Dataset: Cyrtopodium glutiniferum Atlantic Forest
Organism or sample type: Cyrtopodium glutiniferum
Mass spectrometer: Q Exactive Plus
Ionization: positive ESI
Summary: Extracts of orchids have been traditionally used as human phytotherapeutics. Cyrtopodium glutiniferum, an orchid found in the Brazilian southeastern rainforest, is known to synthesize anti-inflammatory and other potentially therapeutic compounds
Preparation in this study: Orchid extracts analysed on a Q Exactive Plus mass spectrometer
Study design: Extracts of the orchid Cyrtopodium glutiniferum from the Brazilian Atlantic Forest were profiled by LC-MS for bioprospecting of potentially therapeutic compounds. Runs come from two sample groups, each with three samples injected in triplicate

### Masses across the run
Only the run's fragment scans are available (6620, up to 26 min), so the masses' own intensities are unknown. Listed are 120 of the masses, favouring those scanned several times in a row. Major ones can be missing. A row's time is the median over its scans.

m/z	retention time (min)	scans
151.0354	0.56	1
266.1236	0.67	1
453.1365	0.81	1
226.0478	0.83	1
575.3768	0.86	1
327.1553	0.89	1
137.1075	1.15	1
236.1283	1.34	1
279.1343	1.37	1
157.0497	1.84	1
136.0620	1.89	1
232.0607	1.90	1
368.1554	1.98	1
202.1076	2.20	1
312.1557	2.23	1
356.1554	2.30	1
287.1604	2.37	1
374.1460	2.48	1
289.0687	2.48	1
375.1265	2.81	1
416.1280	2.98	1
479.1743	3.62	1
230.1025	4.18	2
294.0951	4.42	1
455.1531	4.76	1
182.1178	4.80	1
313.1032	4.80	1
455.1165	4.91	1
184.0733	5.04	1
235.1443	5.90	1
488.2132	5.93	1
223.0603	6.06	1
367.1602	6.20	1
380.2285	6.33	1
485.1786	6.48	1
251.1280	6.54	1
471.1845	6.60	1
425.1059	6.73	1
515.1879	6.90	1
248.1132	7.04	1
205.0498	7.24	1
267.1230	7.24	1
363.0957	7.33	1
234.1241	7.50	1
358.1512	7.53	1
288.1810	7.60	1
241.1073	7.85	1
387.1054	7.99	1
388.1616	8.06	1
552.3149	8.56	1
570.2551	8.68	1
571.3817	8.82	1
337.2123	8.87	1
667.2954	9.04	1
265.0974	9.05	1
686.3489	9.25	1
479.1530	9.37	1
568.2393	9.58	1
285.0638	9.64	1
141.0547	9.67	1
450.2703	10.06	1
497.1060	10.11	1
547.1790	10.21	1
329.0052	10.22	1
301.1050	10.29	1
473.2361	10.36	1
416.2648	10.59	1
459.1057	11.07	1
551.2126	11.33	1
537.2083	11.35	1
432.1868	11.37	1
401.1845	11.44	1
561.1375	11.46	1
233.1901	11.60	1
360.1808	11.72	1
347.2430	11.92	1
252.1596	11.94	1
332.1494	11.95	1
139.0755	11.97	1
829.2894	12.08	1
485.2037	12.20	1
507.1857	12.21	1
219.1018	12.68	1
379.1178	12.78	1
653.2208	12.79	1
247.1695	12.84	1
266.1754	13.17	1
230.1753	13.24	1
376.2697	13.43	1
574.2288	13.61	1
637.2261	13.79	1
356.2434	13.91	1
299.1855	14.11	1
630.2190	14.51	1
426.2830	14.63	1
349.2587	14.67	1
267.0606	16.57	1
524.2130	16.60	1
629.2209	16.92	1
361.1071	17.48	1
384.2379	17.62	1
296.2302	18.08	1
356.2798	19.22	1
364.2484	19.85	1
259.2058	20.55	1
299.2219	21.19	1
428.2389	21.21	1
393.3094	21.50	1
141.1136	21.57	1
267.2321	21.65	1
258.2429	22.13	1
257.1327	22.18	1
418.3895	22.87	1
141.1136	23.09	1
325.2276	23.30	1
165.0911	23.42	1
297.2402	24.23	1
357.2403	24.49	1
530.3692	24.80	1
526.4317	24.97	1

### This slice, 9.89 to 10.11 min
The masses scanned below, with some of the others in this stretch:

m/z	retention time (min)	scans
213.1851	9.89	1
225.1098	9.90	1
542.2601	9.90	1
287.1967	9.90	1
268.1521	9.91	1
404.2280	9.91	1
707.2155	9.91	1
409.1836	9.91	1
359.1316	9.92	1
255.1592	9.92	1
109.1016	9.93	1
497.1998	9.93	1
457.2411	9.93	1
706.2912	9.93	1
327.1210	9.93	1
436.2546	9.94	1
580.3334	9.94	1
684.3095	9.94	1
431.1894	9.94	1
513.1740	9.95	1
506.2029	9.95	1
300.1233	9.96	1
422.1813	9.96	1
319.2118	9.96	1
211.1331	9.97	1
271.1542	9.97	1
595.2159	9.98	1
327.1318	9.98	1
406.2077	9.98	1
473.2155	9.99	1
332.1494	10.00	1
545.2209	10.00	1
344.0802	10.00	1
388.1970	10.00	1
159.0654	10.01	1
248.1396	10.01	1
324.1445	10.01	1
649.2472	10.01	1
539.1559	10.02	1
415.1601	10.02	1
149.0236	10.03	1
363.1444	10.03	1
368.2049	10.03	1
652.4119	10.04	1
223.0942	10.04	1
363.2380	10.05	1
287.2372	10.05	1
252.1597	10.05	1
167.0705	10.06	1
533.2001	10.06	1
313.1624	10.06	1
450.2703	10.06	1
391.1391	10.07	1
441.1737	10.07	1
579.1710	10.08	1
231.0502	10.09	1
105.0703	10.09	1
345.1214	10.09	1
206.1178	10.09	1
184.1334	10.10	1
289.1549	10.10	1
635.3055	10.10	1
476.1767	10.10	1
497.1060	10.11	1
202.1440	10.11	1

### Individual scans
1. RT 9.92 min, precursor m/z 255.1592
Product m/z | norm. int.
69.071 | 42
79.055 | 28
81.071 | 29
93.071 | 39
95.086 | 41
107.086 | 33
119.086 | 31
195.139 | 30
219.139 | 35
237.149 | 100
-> The ion is C14H23O4+. (p = 1.00).
Assigned peaks: 237.149 = C14H21O3+ (H2O lost) | 219.139 = C14H19O2+ (2 H2O lost) | 195.139 = C12H19O2+ (C2H4O2 lost) | 119.086 = C9H11+ (C5H12O4 lost) | 107.086 = C8H11+ (C6H12O4 lost) | 95.086 = C7H11+ (C7H12O4 lost) | 93.071 = C7H9+ (C7H14O4 lost) | 81.071 = C6H9+ (C8H14O4 lost) | 79.055 = C6H7+ (C8H16O4 lost) | 69.071 = C5H9+ (C9H14O4 lost)

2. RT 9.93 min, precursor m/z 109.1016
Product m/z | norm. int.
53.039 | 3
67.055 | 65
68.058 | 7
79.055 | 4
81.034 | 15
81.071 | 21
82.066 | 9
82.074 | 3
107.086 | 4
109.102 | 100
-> The ion is C8H13+. (p = 1.00).
Assigned peaks: 109.102 = C8H13+ precursor | 81.071 = C6H9+ (C2H4 lost) | 79.055 = C6H7+ (C2H6 lost) | 67.055 = C5H7+ (C3H6 lost) | 53.039 = C4H5+ (C4H8 lost)

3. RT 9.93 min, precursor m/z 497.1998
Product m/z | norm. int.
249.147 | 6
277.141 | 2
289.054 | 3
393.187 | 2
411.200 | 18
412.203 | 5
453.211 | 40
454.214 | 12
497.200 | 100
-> Ion C22H34NaO11+, likely [M+Na]+ of C22H34O11; structure open. (p = 0.97).
Assigned peaks: 497.200 = C22H34NaO11+ precursor | 453.211 = C21H34NaO9+ (CO2 lost) | 411.200 = C19H32NaO8+ (C3H2O3 lost) | 289.054 = C9H14NaO9+ | 277.141 = C14H22NaO4+ | 249.147 = C13H22NaO3+

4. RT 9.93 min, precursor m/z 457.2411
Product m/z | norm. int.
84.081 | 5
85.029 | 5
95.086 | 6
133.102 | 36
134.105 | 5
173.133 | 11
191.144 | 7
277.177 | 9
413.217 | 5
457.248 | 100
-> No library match. Formula: undetermined. Neutral losses: C6H12O6 to 277.177. Fragments with one fitting formula: 173.133 C13H17+, 133.102 C10H13+, 95.086 C7H11+, 85.029 C4H5O2+, 84.081 C5H10N+.

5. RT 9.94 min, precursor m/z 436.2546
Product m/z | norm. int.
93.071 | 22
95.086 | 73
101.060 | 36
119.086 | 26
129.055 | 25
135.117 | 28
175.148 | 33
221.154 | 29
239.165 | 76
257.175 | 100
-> Ion C20H38NO9+, likely [M+NH4]+ of C20H34O9; structure open. (p = 0.94).
Assigned peaks: 257.175 = C14H25O4+ (C6H13NO5 lost) | 239.165 = C14H23O3+ (C6H15NO6 lost) | 221.154 = C14H21O2+ | 175.148 = C13H19+ | 135.117 = C10H15+ | 129.055 = C6H9O3+ | 119.086 = C9H11+ | 101.060 = C5H9O2+ | 95.086 = C7H11+ | 93.071 = C7H9+

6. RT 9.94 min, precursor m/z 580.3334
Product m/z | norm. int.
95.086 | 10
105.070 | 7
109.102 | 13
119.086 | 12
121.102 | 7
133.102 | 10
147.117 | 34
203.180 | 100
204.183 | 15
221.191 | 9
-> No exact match. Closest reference: Lyciumoside I, C=CC(C)(CCC=C(C)CCC=C(C)CCC=C(C)COC1OC(CO)C(O)C(O)C1O)OC1OC(CO)C(O)C(O)C1O ([M+NH4]+ 648.3954), shifted by -68.0626 (-C5H8). That gives C27H46O12 ([M+NH4]+). The formula is firmer than the structure.
Assigned peaks: 221.191 = C15H25O+ | 203.180 = C15H23+ | 147.117 = C11H15+ | 133.102 = C10H13+ | 121.102 = C9H13+ | 119.086 = C9H11+ | 109.102 = C8H13+ | 95.086 = C7H11+

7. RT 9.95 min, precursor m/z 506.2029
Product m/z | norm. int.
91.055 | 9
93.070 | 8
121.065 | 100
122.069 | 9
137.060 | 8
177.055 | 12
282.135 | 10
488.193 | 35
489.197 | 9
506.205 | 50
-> The ion is C25H32NO10+. (p = 0.93).
Assigned peaks: 506.205 = C25H32NO10+ precursor | 488.193 = C25H30NO9+ (H2O lost) | 282.135 = C14H20NO5+ | 177.055 = C10H9O3+ | 137.060 = C8H9O2+ | 121.065 = C8H9O+ | 93.070 = C7H9+ | 91.055 = C7H7+

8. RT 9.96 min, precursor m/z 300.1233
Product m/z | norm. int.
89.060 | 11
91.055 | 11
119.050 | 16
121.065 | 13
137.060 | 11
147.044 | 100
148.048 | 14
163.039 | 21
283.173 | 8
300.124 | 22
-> The ion is C17H18NO4+. (p = 1.00).
Assigned peaks: 300.124 = C17H18NO4+ precursor | 163.039 = C9H7O3+ (C8H11NO lost) | 147.044 = C9H7O2+ (C8H11NO2 lost) | 137.060 = C8H9O2+ (C9H9NO2 lost) | 121.065 = C8H9O+ (C9H9NO3 lost) | 119.050 = C8H7O+ (C9H11NO3 lost) | 91.055 = C7H7+

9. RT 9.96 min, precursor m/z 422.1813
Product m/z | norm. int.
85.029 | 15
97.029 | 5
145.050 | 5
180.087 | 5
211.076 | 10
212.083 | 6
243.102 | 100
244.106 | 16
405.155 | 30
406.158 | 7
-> Ion C21H28NO8+, likely [M+NH4]+ of C21H24O8; structure open. (p = 0.95).
Assigned peaks: 405.155 = C21H25O8+ (NH3 lost) | 243.102 = C15H15O3+ (C6H13NO5 lost) | 211.076 = C14H11O2+ | 180.087 = C6H14NO5+ | 145.050 = C6H9O4+ | 97.029 = C5H5O2+ | 85.029 = C4H5O2+

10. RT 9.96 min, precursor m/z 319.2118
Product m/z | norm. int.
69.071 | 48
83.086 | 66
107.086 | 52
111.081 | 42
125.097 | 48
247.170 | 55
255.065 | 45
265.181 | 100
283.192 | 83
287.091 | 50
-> Ion C16H31O6+, likely [M+H]+ of C16H30O6; structure open. (p = 0.95).
Assigned peaks: 283.192 = C16H27O4+ (2 H2O lost) | 265.181 = C16H25O3+ (3 H2O lost) | 247.170 = C16H23O2+ | 125.097 = C8H13O+ (C8H18O5 lost) | 111.081 = C7H11O+ | 107.086 = C8H11+ | 83.086 = C6H11+ | 69.071 = C5H9+

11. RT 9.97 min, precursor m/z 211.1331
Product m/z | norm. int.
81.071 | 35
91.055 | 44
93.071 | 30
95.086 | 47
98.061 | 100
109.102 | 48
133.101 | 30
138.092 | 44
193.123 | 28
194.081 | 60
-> Ion C12H19O3+, likely [M+H]+ of C12H18O3; structure open. (p = 0.72).
Assigned peaks: 193.123 = C12H17O2+ (H2O lost) | 133.101 = C10H13+ (C2H6O3 lost) | 109.102 = C8H13+ (C4H6O3 lost) | 95.086 = C7H11+ (C5H8O3 lost) | 93.071 = C7H9+ (C5H10O3 lost) | 91.055 = C7H7+ (C5H12O3 lost) | 81.071 = C6H9+ (C6H10O3 lost)

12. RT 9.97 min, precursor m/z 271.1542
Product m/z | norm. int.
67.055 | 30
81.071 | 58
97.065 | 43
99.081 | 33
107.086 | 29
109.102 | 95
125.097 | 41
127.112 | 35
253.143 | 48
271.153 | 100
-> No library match. Formula: undetermined. Neutral losses: C6H10O4 to 125.097, C6H10O5 to 109.102. Fragments with one fitting formula: 127.112 C8H15O+, 125.097 C8H13O+, 109.102 C8H13+, 107.086 C8H11+, 99.081 C6H11O+, 97.065 C6H9O+, 81.071 C6H9+, 67.055 C5H7+.

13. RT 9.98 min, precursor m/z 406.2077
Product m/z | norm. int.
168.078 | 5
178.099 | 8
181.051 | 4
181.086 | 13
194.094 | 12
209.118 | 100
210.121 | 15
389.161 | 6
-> Ion C18H32NO9+, likely [M+NH4]+ of C18H28O9; structure open. (p = 0.98).
Assigned peaks: 209.118 = C12H17O3+ (C6H15NO6 lost) | 194.094 = C11H14O3+• | 181.086 = C10H13O3+

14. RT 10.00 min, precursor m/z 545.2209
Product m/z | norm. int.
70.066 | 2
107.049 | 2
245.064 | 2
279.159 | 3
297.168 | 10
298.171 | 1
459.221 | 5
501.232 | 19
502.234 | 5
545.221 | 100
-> Ion C23H38NaO13+, likely [M+Na]+ of C23H38O13; structure open. (p = 0.81).
Assigned peaks: 545.221 = C23H38NaO13+ precursor | 501.232 = C22H38NaO11+ (CO2 lost) | 459.221 = C20H36NaO10+ (C3H2O3 lost) | 297.168 = C14H26NaO5+ | 245.064 = C8H14NaO7+ | 107.049 = C7H7O+

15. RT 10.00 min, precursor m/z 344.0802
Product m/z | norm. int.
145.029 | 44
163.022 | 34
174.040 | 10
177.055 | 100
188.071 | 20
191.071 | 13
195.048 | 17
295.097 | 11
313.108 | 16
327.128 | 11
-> Formula C14H17NO7S ([M+H]+), rings plus double bonds: 7. No structure assigned.
Assigned peaks: 195.048 = C10H11O2S+ (C4H7NO5 lost) | 191.071 = C11H11O3+ (C3H7NO4S lost) | 188.071 = C11H10NO2+ (C3H8O5S lost) | 177.055 = C10H9O3+ (C4H9NO4S lost) | 174.040 = C6H8NO5+ (C8H10O2S lost) | 163.022 = C9H7OS+ (C5H11NO6 lost) | 145.029 = C9H5O2+ (C5H13NO5S lost)

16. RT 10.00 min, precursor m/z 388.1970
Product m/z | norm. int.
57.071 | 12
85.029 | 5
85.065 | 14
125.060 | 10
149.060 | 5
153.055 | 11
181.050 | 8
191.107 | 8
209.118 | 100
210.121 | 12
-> Ion C18H30NO8+, likely [M+NH4]+ of C18H26O8; structure open. (p = 0.98).
Assigned peaks: 209.118 = C12H17O3+ (C6H13NO5 lost) | 191.107 = C12H15O2+ (C6H15NO6 lost) | 181.050 = C9H9O4+ | 153.055 = C8H9O3+ | 149.060 = C9H9O2+ | 125.060 = C7H9O2+ | 85.065 = C5H9O+ | 85.029 = C4H5O2+ | 57.071 = C4H9+

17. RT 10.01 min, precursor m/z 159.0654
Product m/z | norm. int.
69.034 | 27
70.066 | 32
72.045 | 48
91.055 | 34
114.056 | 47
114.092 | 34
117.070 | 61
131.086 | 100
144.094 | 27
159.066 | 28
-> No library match. Formula: undetermined. Fragments with one fitting formula: 114.056 C5H8NO2+, 91.055 C7H7+.

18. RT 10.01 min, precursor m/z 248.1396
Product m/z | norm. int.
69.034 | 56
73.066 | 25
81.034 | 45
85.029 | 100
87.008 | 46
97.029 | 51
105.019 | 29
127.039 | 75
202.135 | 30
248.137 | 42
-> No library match. Formula: undetermined. Neutral losses: CH2O2 to 202.135. Fragments with one fitting formula: 97.029 C5H5O2+, 85.029 C4H5O2+, 81.034 C5H5O+.

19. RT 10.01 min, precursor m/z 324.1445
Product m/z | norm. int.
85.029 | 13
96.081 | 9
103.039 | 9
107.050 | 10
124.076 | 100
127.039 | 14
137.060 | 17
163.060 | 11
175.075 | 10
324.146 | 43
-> The ion is C16H22NO6+. (p = 0.93).
Assigned peaks: 324.146 = C16H22NO6+ precursor | 175.075 = C11H11O2+ (C5H11NO4 lost) | 163.060 = C6H11O5+ (C10H11NO lost) | 137.060 = C8H9O2+ (C8H13NO4 lost) | 127.039 = C6H7O3+ (C10H15NO3 lost) | 124.076 = C7H10NO+ | 107.050 = C7H7O+ | 103.039 = C4H7O3+ | 96.081 = C6H10N+ | 85.029 = C4H5O2+

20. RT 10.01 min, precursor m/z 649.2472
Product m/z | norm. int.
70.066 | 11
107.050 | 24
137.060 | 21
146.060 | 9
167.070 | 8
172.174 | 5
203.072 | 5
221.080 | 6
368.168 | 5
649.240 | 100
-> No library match. Formula: undetermined. Fragments with one fitting formula: 146.060 C9H8NO+, 107.050 C7H7O+, 70.066 C4H8N+.

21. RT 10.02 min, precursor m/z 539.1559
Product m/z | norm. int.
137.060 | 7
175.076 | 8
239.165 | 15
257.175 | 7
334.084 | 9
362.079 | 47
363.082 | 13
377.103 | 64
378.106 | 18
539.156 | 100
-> Best ion formula, uncertain: C28H27O11+. (p = 0.59).
Assigned peaks: 539.156 = C28H27O11+ precursor | 377.103 = C22H17O6+ (C6H10O5 lost) | 362.079 = C21H14O6+• | 334.084 = C20H14O5+• | 175.076 = C11H11O2+ | 137.060 = C8H9O2+

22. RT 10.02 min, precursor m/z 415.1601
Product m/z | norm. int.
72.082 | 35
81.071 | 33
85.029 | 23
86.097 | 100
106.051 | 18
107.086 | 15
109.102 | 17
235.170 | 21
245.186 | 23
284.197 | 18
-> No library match. Formula: undetermined. Fragments with one fitting formula: 109.102 C8H13+, 107.086 C8H11+, 106.051 C3H8NO3+, 86.097 C5H12N+, 85.029 C4H5O2+, 81.071 C6H9+, 72.082 C4H10N+.

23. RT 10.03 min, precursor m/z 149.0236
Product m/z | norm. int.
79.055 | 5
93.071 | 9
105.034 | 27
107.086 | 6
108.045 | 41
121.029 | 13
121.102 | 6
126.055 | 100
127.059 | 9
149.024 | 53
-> The ion is C8H5O3+. May be an in-source fragment.

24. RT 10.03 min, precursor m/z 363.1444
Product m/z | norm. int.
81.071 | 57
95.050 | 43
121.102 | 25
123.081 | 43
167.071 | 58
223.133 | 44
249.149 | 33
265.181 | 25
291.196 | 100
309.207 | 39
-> Best ion formula, uncertain: C19H23O7+. Another ion of the same compound would help confirm this. (p = 0.72).
Assigned peaks: 249.149 = C15H21O3+ (C4H2O4 lost) | 223.133 = C13H19O3+ (C6H4O4 lost) | 167.071 = C9H11O3+ (C10H12O4 lost) | 123.081 = C8H11O+ | 121.102 = C9H13+ | 95.050 = C6H7O+ | 81.071 = C6H9+

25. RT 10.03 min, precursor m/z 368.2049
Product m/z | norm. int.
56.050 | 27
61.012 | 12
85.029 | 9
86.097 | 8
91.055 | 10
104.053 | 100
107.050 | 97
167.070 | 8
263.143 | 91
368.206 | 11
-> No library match. Formula: undetermined. Fragments with one fitting formula: 107.050 C7H7O+, 91.055 C7H7+, 86.097 C5H12N+, 85.029 C4H5O2+.

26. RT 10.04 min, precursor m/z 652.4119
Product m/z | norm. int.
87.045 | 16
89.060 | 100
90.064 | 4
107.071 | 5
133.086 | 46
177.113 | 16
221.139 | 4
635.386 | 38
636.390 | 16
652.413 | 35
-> Level 3: C28H58O15 | [M+NH4]+ | HO-PEG14-OH or isomer | OCCOCCOCCOCCOCCOCCOCCOCCOCCOCCOCCOCCOCCOCCO.
Assigned peaks: 652.413 = C28H62NO15+ precursor | 635.386 = C28H59O15+ (NH3 lost) | 221.139 = C10H21O5+ | 177.113 = C8H17O4+ | 133.086 = C6H13O3+ | 89.060 = C4H9O2+ | 87.045 = C4H7O2+

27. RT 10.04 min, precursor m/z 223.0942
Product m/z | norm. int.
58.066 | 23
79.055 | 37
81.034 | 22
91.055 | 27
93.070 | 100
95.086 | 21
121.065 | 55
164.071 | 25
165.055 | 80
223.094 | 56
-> Best ion formula, uncertain: C10H16NaO4+. (p = 0.65).
Assigned peaks: 223.094 = C10H16NaO4+ precursor | 121.065 = C8H9O+ | 95.086 = C7H11+ (C3H5NaO4 lost) | 93.070 = C7H9+ (C3H7NaO4 lost) | 91.055 = C7H7+ | 81.034 = C5H5O+ (C5H11NaO3 lost) | 79.055 = C6H7+ (C4H9NaO4 lost)

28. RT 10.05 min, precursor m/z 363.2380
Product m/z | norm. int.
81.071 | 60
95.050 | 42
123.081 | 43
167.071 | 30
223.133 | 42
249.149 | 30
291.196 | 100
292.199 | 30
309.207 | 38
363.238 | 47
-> Ion C18H35O7+, likely [M+H]+ of C18H34O7; structure open. (p = 0.92).
Assigned peaks: 363.238 = C18H35O7+ precursor | 309.207 = C18H29O4+ (3 H2O lost) | 291.196 = C18H27O3+ | 249.149 = C15H21O3+ | 167.071 = C9H11O3+ | 123.081 = C8H11O+ | 95.050 = C6H7O+ | 81.071 = C6H9+

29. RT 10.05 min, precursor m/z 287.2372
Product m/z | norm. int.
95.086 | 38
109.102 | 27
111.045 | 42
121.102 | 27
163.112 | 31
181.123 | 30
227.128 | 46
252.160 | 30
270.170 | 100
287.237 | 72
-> The ion is C20H31O+. (p = 0.93).
Assigned peaks: 287.237 = C20H31O+ precursor | 163.112 = C11H15O+ (C9H16 lost) | 121.102 = C9H13+ (C11H18O lost) | 109.102 = C8H13+ (C12H18O lost) | 95.086 = C7H11+ (C13H20O lost)

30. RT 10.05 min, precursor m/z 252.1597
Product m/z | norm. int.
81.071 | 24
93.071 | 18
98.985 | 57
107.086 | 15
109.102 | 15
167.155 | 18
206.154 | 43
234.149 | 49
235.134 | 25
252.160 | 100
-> The ion is C14H22NO3+. (p = 0.98).
Assigned peaks: 252.160 = C14H22NO3+ precursor | 235.134 = C14H19O3+ (NH3 lost) | 234.149 = C14H20NO2+ (H2O lost) | 206.154 = C13H20NO+ (CH2O2 lost) | 109.102 = C8H13+ (C6H9NO3 lost) | 107.086 = C8H11+ (C6H11NO3 lost) | 93.071 = C7H9+ (C7H13NO3 lost) | 81.071 = C6H9+ (C8H13NO3 lost)

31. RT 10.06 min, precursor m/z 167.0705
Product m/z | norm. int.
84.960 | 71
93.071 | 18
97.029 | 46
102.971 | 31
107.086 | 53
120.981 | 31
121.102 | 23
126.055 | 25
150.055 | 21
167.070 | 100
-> Ion C9H11O3+, likely [M+H]+ of C9H10O3; structure open.

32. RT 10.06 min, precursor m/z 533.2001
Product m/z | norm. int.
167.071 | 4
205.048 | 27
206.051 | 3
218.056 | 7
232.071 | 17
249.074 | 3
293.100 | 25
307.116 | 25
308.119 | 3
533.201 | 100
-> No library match. Formula: undetermined. Fragments with one fitting formula: 167.071 C9H11O3+.

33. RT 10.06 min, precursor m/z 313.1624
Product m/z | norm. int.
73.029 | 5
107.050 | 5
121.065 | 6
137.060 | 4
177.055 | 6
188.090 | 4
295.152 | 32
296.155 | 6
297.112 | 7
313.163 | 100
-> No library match. Ranked ion formulas (unconfirmed): C14H26NaO6+ 0.21; C20H25OS+ 0.20. Neutral losses: H2O to 295.152. Fragments with one fitting formula: 121.065 C8H9O+, 107.050 C7H7O+, 73.029 C3H5O2+.

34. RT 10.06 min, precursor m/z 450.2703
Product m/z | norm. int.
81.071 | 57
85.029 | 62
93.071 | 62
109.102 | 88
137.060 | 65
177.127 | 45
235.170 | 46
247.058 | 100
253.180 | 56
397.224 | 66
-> The ion is C21H40NO9+. (p = 0.94).
Assigned peaks: 397.224 = C21H33O7+ (2 H2O + NH3 lost) | 253.180 = C15H25O3+ (C6H15NO6 lost) | 235.170 = C15H23O2+ | 177.127 = C12H17O+ | 137.060 = C8H9O2+ | 109.102 = C8H13+ | 93.071 = C7H9+ | 85.029 = C4H5O2+ | 81.071 = C6H9+

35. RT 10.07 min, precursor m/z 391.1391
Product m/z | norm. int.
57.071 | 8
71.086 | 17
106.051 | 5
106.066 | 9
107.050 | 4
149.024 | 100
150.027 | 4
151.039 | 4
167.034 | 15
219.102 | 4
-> Best ion formula, uncertain: C20H23O8+. Another ion of the same compound would help confirm this. (p = 0.68).
Assigned peaks: 219.102 = C13H15O3+ (C7H8O5 lost) | 167.034 = C8H7O4+ | 151.039 = C8H7O3+ | 149.024 = C8H5O3+ | 107.050 = C7H7O+ | 71.086 = C5H11+ | 57.071 = C4H9+

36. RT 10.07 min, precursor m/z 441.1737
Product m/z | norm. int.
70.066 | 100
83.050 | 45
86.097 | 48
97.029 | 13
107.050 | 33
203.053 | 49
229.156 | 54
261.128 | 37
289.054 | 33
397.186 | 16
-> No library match. Formula: undetermined. Neutral losses: CO2 to 397.186. Fragments with one fitting formula: 107.050 C7H7O+, 97.029 C5H5O2+, 86.097 C5H12N+, 83.050 C5H7O+, 70.066 C4H8N+.

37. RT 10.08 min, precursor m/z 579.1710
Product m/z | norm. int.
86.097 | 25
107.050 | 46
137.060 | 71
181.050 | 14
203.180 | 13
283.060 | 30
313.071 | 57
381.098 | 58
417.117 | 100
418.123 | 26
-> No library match. Formula: undetermined. Fragments with one fitting formula: 137.060 C8H9O2+, 107.050 C7H7O+, 86.097 C5H12N+.

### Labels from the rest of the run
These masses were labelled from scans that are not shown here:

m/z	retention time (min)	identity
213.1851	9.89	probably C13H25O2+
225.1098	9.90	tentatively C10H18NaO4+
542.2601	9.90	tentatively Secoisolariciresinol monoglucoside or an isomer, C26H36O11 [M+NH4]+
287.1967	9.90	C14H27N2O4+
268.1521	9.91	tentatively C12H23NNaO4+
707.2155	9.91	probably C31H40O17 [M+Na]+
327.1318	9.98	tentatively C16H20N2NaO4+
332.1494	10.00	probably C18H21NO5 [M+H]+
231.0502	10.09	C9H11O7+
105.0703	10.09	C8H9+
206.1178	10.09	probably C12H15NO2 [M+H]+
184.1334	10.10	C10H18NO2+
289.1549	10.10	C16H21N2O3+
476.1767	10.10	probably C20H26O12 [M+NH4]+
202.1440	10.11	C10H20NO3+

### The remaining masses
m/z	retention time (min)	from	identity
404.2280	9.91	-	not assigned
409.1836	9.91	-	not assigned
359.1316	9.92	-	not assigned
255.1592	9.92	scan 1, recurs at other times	C14H23O4+ (perhaps background, or a peak's tail)
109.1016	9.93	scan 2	C8H13+
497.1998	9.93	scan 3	probably C22H34O11 [M+Na]+
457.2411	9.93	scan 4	not assigned
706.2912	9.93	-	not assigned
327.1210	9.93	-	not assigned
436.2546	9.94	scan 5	probably C20H34O9 [M+NH4]+
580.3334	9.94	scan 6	probably C27H46O12 [M+NH4]+
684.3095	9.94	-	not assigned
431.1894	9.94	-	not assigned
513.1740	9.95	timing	probably [M+K]+ of the molecule that gives 497.1998 (C22H34O11)
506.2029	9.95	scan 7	C25H32NO10+
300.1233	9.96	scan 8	C17H18NO4+
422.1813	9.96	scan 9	probably C21H24O8 [M+NH4]+
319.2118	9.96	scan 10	probably C16H30O6 [M+H]+
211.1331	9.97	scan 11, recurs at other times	probably C12H18O3 [M+H]+ (perhaps background, or a peak's tail)
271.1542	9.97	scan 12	not assigned
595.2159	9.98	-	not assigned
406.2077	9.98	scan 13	probably C18H28O9 [M+NH4]+
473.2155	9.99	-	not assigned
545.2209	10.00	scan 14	probably C23H38O13 [M+Na]+
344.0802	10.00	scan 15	probably C14H17NO7S [M+H]+
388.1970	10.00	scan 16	probably C18H26O8 [M+NH4]+
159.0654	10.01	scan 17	not assigned
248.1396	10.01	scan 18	not assigned
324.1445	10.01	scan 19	C16H22NO6+
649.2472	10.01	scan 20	not assigned
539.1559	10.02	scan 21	tentatively C28H27O11+
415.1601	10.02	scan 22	not assigned
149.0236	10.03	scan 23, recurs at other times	probably C8H5O3+ (perhaps background, or a peak's tail)
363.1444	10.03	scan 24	tentatively C19H23O7+
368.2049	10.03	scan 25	not assigned
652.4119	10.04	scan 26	tentatively HO-PEG14-OH or an isomer, C28H58O15 [M+NH4]+, usually a lab contaminant
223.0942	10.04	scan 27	tentatively C10H16NaO4+
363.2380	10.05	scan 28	probably C18H34O7 [M+H]+
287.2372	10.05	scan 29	C20H31O+
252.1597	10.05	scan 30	C14H22NO3+
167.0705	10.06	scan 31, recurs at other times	probably C9H10O3 [M+H]+ (perhaps background, or a peak's tail)
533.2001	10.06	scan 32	not assigned
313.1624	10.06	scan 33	not assigned
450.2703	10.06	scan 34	C21H40NO9+
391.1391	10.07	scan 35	tentatively C20H23O8+
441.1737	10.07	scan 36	not assigned
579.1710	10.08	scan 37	not assigned
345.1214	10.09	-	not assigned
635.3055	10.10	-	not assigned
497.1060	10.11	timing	probably [M+K]+ of the molecule that gives 476.1767 (C20H26O12)

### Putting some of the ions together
- At 9.93 min, 2 masses probably come from one molecule, C22H34O11: 497.1998 [M+Na]+ and 513.1740 [M+K]+.
- At 10.10 min, 2 masses probably come from one molecule, C20H26O12: 476.1767 [M+NH4]+ and 497.1060 [M+K]+.